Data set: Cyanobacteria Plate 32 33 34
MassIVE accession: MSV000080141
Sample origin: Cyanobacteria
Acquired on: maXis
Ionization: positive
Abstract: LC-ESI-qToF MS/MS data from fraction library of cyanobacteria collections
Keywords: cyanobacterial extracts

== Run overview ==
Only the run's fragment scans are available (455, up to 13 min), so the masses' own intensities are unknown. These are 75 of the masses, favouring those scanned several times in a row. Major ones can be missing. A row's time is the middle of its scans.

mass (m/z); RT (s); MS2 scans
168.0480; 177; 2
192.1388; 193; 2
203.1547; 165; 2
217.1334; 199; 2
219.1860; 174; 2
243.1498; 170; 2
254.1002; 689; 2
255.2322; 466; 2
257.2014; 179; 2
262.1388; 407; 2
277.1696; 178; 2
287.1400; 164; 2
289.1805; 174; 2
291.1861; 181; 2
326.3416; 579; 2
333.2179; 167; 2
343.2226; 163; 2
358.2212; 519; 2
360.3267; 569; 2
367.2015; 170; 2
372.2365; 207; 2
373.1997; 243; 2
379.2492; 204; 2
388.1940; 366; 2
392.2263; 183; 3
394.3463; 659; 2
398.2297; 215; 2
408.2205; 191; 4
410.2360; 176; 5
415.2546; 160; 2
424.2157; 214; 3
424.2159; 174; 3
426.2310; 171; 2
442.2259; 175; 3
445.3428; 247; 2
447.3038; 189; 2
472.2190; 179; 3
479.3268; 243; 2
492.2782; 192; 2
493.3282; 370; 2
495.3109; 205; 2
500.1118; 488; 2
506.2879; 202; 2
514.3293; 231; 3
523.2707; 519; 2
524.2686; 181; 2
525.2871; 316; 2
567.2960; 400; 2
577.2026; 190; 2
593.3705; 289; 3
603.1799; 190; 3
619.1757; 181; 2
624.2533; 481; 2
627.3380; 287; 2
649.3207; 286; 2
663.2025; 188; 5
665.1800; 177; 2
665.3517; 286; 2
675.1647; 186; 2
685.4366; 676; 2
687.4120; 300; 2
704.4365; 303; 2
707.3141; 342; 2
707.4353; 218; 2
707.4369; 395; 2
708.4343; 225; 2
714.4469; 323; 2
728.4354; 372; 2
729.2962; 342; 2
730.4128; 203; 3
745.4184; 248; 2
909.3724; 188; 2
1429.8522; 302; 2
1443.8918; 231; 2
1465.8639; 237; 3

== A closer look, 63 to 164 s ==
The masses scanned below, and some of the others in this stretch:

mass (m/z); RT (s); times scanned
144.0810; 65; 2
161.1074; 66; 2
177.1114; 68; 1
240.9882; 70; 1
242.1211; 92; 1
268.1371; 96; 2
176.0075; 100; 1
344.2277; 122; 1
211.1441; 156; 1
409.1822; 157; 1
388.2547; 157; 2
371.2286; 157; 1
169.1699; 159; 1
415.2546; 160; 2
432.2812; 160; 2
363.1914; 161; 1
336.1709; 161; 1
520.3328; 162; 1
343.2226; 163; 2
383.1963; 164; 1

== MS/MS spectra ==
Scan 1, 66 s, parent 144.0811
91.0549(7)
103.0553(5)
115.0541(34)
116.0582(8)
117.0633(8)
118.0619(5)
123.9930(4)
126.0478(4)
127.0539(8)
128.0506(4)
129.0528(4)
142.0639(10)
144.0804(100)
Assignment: Ion formula C10H10N+; adduct and structure open. Another ion of the same compound would help confirm this.

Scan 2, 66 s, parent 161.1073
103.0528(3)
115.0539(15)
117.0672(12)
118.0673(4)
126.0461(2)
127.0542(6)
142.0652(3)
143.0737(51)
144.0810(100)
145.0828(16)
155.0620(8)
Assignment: [M+H]+ of C10H12N2, probably Tryptamine, NCCc1c[nH]c2ccccc12. Estimated probability 0.83.
Annotated peaks:
m/z 115.0539 C9H7+
m/z 143.0737 C10H9N+•
m/z 144.0810 C10H10N+
Ranked candidates for C10H12N2 [M+H]+:
Tryptamine, NCCc1c[nH]c2ccccc12, p=0.83
not listed, p=0.17

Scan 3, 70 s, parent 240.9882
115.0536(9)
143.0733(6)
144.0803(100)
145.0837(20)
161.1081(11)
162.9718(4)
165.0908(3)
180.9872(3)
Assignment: Formula: undetermined. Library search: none.

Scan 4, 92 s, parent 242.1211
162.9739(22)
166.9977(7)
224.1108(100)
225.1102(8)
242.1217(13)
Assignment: Ion C12H20NO2S+, likely [M+H]+ of C12H19NO2S; structure open. Estimated probability 0.83.
Annotated peaks:
m/z 224.1108 C12H18NOS+
m/z 242.1217 C12H20NO2S+ (precursor)
Ranked candidates for C12H19NO2S [M+H]+:
CCc1csc(CCCCCCC(=O)O)n1 (in silico), p=0.10
not listed, p=0.90

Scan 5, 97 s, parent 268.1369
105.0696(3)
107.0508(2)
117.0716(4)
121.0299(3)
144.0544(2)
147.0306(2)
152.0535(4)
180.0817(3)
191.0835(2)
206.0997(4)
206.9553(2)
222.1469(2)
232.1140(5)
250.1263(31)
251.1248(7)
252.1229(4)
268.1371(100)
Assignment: Ion C14H22NO2S+, likely [M+H]+ of C14H21NO2S; structure open. A better scan would help confirm this. Estimated probability 0.78.
Annotated peaks:
m/z 105.0696 C8H9+
m/z 152.0535 C8H10NS+
m/z 206.0997 C12H16NS+
m/z 232.1140 C14H18NS+
m/z 250.1263 C14H20NOS+
m/z 268.1371 C14H22NO2S+ (precursor)

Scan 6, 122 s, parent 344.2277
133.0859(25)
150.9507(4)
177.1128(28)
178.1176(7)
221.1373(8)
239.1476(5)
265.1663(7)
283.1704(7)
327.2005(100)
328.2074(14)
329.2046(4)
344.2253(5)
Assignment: [M+NH4]+ of C14H30O8: heptaethylene glycol, OCCOCCOCCOCCOCCOCCOCCO. Estimated probability 0.95. Class: Organooxygen compounds.
Annotated peaks:
m/z 133.0859 C6H13O3+ (piece *CCOCCOCCO)
m/z 177.1128 C8H17O4+ (piece *CCOCCOCCOCCO)
m/z 239.1476 C10H23O6+ (piece *OCCOCCOCCOCCOCCO)
m/z 327.2005 C14H31O8+
m/z 344.2253 C14H34NO8+ (precursor)
Ranked candidates for C14H30O8 [M+NH4]+:
heptaethylene glycol, OCCOCCOCCOCCOCCOCCOCCO, p=0.95
not listed, p=0.05

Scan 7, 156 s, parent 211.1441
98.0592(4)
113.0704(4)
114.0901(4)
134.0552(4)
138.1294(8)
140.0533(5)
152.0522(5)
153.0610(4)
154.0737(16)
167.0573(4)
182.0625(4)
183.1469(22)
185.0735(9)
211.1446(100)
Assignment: Ion formula C11H19N2O2+; adduct and structure open.

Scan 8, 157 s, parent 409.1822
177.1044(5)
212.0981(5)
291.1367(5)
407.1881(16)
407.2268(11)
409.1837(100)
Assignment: Tentative composition C16H34KO9+. Another ion of the same compound would help confirm this.

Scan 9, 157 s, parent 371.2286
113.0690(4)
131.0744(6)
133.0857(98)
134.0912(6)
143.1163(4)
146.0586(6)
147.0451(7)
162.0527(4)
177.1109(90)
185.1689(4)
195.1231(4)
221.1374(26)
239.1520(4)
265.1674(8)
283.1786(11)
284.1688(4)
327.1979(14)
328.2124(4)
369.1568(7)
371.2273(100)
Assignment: Tentatively Octaethylene glycol, OCCOCCOCCOCCOCCOCCOCCOCCO (C16H34O9, [M+H]+). Another ion of the same compound would help confirm this. Estimated probability 0.51.
Annotated peaks:
m/z 133.0857 C6H13O3+
m/z 147.0451 C9H7O2+
m/z 177.1109 C8H17O4+
m/z 221.1374 C10H21O5+
m/z 371.2273 C16H35O9+ (precursor)

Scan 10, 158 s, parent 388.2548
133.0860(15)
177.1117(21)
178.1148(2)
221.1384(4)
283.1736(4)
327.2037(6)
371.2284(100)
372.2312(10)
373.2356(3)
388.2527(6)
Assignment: Comes out with scan 9, and the two masses fit one molecule, C16H34O9, as [M+H]+ there and [M+NH4]+ here. [M+NH4]+ of C16H34O9, probably Octaethylene glycol, OCCOCCOCCOCCOCCOCCOCCOCCO. Estimated probability 0.89.
Annotated peaks:
m/z 133.0860 C6H13O3+ (piece *CCOCCOCCO)
m/z 177.1117 C8H17O4+ (piece *CCOCCOCCOCCO)
m/z 371.2284 C16H35O9+
m/z 388.2527 C16H38NO9+ (precursor)
Ranked candidates for C16H34O9 [M+NH4]+:
Octaethylene glycol, OCCOCCOCCOCCOCCOCCOCCOCCO, p=0.89
not listed, p=0.11

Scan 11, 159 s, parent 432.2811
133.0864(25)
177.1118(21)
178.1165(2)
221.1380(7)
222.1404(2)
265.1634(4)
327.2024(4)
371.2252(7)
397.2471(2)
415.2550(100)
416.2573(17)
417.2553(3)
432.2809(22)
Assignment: [M+NH4]+ of C18H38O10, probably Nonaethylene glycol, OCCOCCOCCOCCOCCOCCOCCOCCOCCO. Estimated probability 0.85.
Annotated peaks:
m/z 133.0864 C6H13O3+ (piece *CCOCCOCCO)
m/z 177.1118 C8H17O4+ (piece *CCOCCOCCOCCO)
m/z 221.1380 C10H21O5+ (piece *CCOCCOCCOCCOCCO)
m/z 327.2024 C14H31O8+ (piece *OCCOCCOCCOCCOCCOCCOCCO)
m/z 371.2252 C16H35O9+ (piece *OCCOCCOCCOCCOCCOCCOCCOCCO)
m/z 415.2550 C18H39O10+
m/z 432.2809 C18H42NO10+ (precursor)
Ranked candidates for C18H38O10 [M+NH4]+:
Nonaethylene glycol, OCCOCCOCCOCCOCCOCCOCCOCCOCCO, p=0.85
not listed, p=0.15

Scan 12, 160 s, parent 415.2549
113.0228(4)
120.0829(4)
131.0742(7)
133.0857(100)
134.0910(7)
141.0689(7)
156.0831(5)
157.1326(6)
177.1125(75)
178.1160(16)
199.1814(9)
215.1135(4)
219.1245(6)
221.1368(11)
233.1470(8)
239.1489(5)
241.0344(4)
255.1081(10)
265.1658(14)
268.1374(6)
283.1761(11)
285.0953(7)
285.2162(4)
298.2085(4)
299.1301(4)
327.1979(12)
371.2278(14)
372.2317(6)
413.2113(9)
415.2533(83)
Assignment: Elutes with scan 11, and together they fit one molecule, C18H38O10, as [M+NH4]+ there and [M+H]+ here. [M+H]+ of C18H38O10, probably Nonaethylene glycol, OCCOCCOCCOCCOCCOCCOCCOCCOCCO. Estimated probability 0.75. Class: Organooxygen compounds.
Annotated peaks:
m/z 113.0228 C5H5O3+
m/z 133.0857 C6H13O3+ (piece *CCOCCOCCO)
m/z 141.0689 C11H9+
m/z 177.1125 C8H17O4+ (piece *CCOCCOCCOCCO)
m/z 221.1368 C10H21O5+ (piece *CCOCCOCCOCCOCCO)
m/z 239.1489 C10H23O6+ (piece *OCCOCCOCCOCCOCCO)
m/z 255.1081 C9H19O8+
m/z 265.1658 C12H25O6+ (piece *CCOCCOCCOCCOCCOCCO)
m/z 283.1761 C12H27O7+ (piece *OCCOCCOCCOCCOCCOCCO)
m/z 371.2278 C16H35O9+
m/z 415.2533 C18H39O10+ (precursor)
Ranked candidates for C18H38O10 [M+H]+:
Nonaethylene glycol, OCCOCCOCCOCCOCCOCCOCCOCCOCCO, p=0.75
not listed, p=0.25

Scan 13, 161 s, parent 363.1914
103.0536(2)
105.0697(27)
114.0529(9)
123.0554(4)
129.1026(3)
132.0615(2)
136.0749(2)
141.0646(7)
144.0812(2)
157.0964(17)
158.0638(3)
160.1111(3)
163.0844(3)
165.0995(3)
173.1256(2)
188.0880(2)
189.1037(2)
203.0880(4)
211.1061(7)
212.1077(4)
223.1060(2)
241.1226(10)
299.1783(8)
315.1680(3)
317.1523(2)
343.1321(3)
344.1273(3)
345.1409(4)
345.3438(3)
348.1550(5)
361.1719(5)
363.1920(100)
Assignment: Losses from the precursor: C8H13NO5 to 160.1111. Small ions: 144.0812 C10H10N+, 129.1026 C6H13N2O+, 105.0697 C8H9+, 103.0536 C8H7+. Formula: undetermined. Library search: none.

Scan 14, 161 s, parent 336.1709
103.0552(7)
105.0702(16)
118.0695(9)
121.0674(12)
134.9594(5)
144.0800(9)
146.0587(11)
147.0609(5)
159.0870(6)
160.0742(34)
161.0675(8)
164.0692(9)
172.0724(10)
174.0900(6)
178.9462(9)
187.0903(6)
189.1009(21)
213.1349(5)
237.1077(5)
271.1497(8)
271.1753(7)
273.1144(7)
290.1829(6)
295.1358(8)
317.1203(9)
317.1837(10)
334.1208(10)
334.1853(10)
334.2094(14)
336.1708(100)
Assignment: Ion formula C20H22N3O2+; adduct and structure open.

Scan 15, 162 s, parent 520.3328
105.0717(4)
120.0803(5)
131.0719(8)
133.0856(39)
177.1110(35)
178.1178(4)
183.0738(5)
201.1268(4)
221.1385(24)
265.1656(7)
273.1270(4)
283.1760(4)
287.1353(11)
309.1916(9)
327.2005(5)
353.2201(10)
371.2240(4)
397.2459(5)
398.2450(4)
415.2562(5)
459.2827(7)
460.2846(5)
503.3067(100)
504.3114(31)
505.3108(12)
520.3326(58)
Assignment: [M+NH4]+ of C22H46O12, probably undecaethylene glycol, OCCOCCOCCOCCOCCOCCOCCOCCOCCOCCOCCO. Estimated probability 0.83.
Annotated peaks:
m/z 133.0856 C6H13O3+ (piece *CCOCCOCCO)
m/z 177.1110 C8H17O4+ (piece *CCOCCOCCOCCO)
m/z 201.1268 C14H17O+
m/z 221.1385 C10H21O5+ (piece *CCOCCOCCOCCOCCO)
m/z 265.1656 C12H25O6+ (piece *CCOCCOCCOCCOCCOCCO)
m/z 287.1353 C10H23O9+
m/z 327.2005 C14H31O8+ (piece *OCCOCCOCCOCCOCCOCCOCCO)
m/z 459.2827 C20H43O11+ (piece *OCCOCCOCCOCCOCCOCCOCCOCCOCCOCCO)
m/z 503.3067 C22H47O12+
m/z 520.3326 C22H50NO12+ (precursor)
Ranked candidates for C22H46O12 [M+NH4]+:
undecaethylene glycol, OCCOCCOCCOCCOCCOCCOCCOCCOCCOCCOCCO, p=0.83
not listed, p=0.17

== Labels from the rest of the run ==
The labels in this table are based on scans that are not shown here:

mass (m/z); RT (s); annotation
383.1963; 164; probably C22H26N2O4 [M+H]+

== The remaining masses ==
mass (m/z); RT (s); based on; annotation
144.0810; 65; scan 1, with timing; probably [M+H-NH3]+ of the molecule that gives 161.1074 (likely Tryptamine)
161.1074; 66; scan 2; likely Tryptamine, C10H12N2 [M+H]+
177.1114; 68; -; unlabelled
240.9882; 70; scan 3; unlabelled
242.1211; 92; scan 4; probably C12H19NO2S [M+H]+
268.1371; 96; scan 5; probably C14H21NO2S [M+H]+
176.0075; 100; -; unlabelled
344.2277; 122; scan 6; heptaethylene glycol, C14H30O8 [M+NH4]+, usually a lab contaminant
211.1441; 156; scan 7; probably C11H19N2O2+
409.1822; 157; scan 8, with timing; probably [M+K]+ of the molecule that gives 388.2547 (likely Octaethylene glycol), usually a lab contaminant
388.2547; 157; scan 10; likely Octaethylene glycol, C16H34O9 [M+NH4]+, usually a lab contaminant
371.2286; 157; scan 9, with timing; probably [M+H]+ of the molecule that gives 388.2547 (likely Octaethylene glycol), usually a lab contaminant
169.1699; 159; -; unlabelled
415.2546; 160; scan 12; likely Nonaethylene glycol, C18H38O10 [M+H]+, usually a lab contaminant
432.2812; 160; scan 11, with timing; probably [M+NH4]+ of the molecule that gives 415.2546 (likely Nonaethylene glycol), usually a lab contaminant
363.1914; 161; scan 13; unlabelled
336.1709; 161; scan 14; probably C20H22N3O2+
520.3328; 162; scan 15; likely undecaethylene glycol, C22H46O12 [M+NH4]+, usually a lab contaminant
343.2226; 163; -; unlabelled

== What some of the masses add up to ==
- At 66 s, 2 masses probably come from one molecule, likely Tryptamine (C10H12N2): 161.1074 [M+H]+ and 144.0810 [M+H-NH3]+.
- At 157 s, 3 masses probably come from one molecule, likely Octaethylene glycol (C16H34O9), usually a lab contaminant: 388.2547 [M+NH4]+, 371.2286 [M+H]+ and 409.1822 [M+K]+.
- At 160 s, 2 masses probably come from one molecule, likely Nonaethylene glycol (C18H38O10), usually a lab contaminant: 415.2546 [M+H]+ and 432.2812 [M+NH4]+.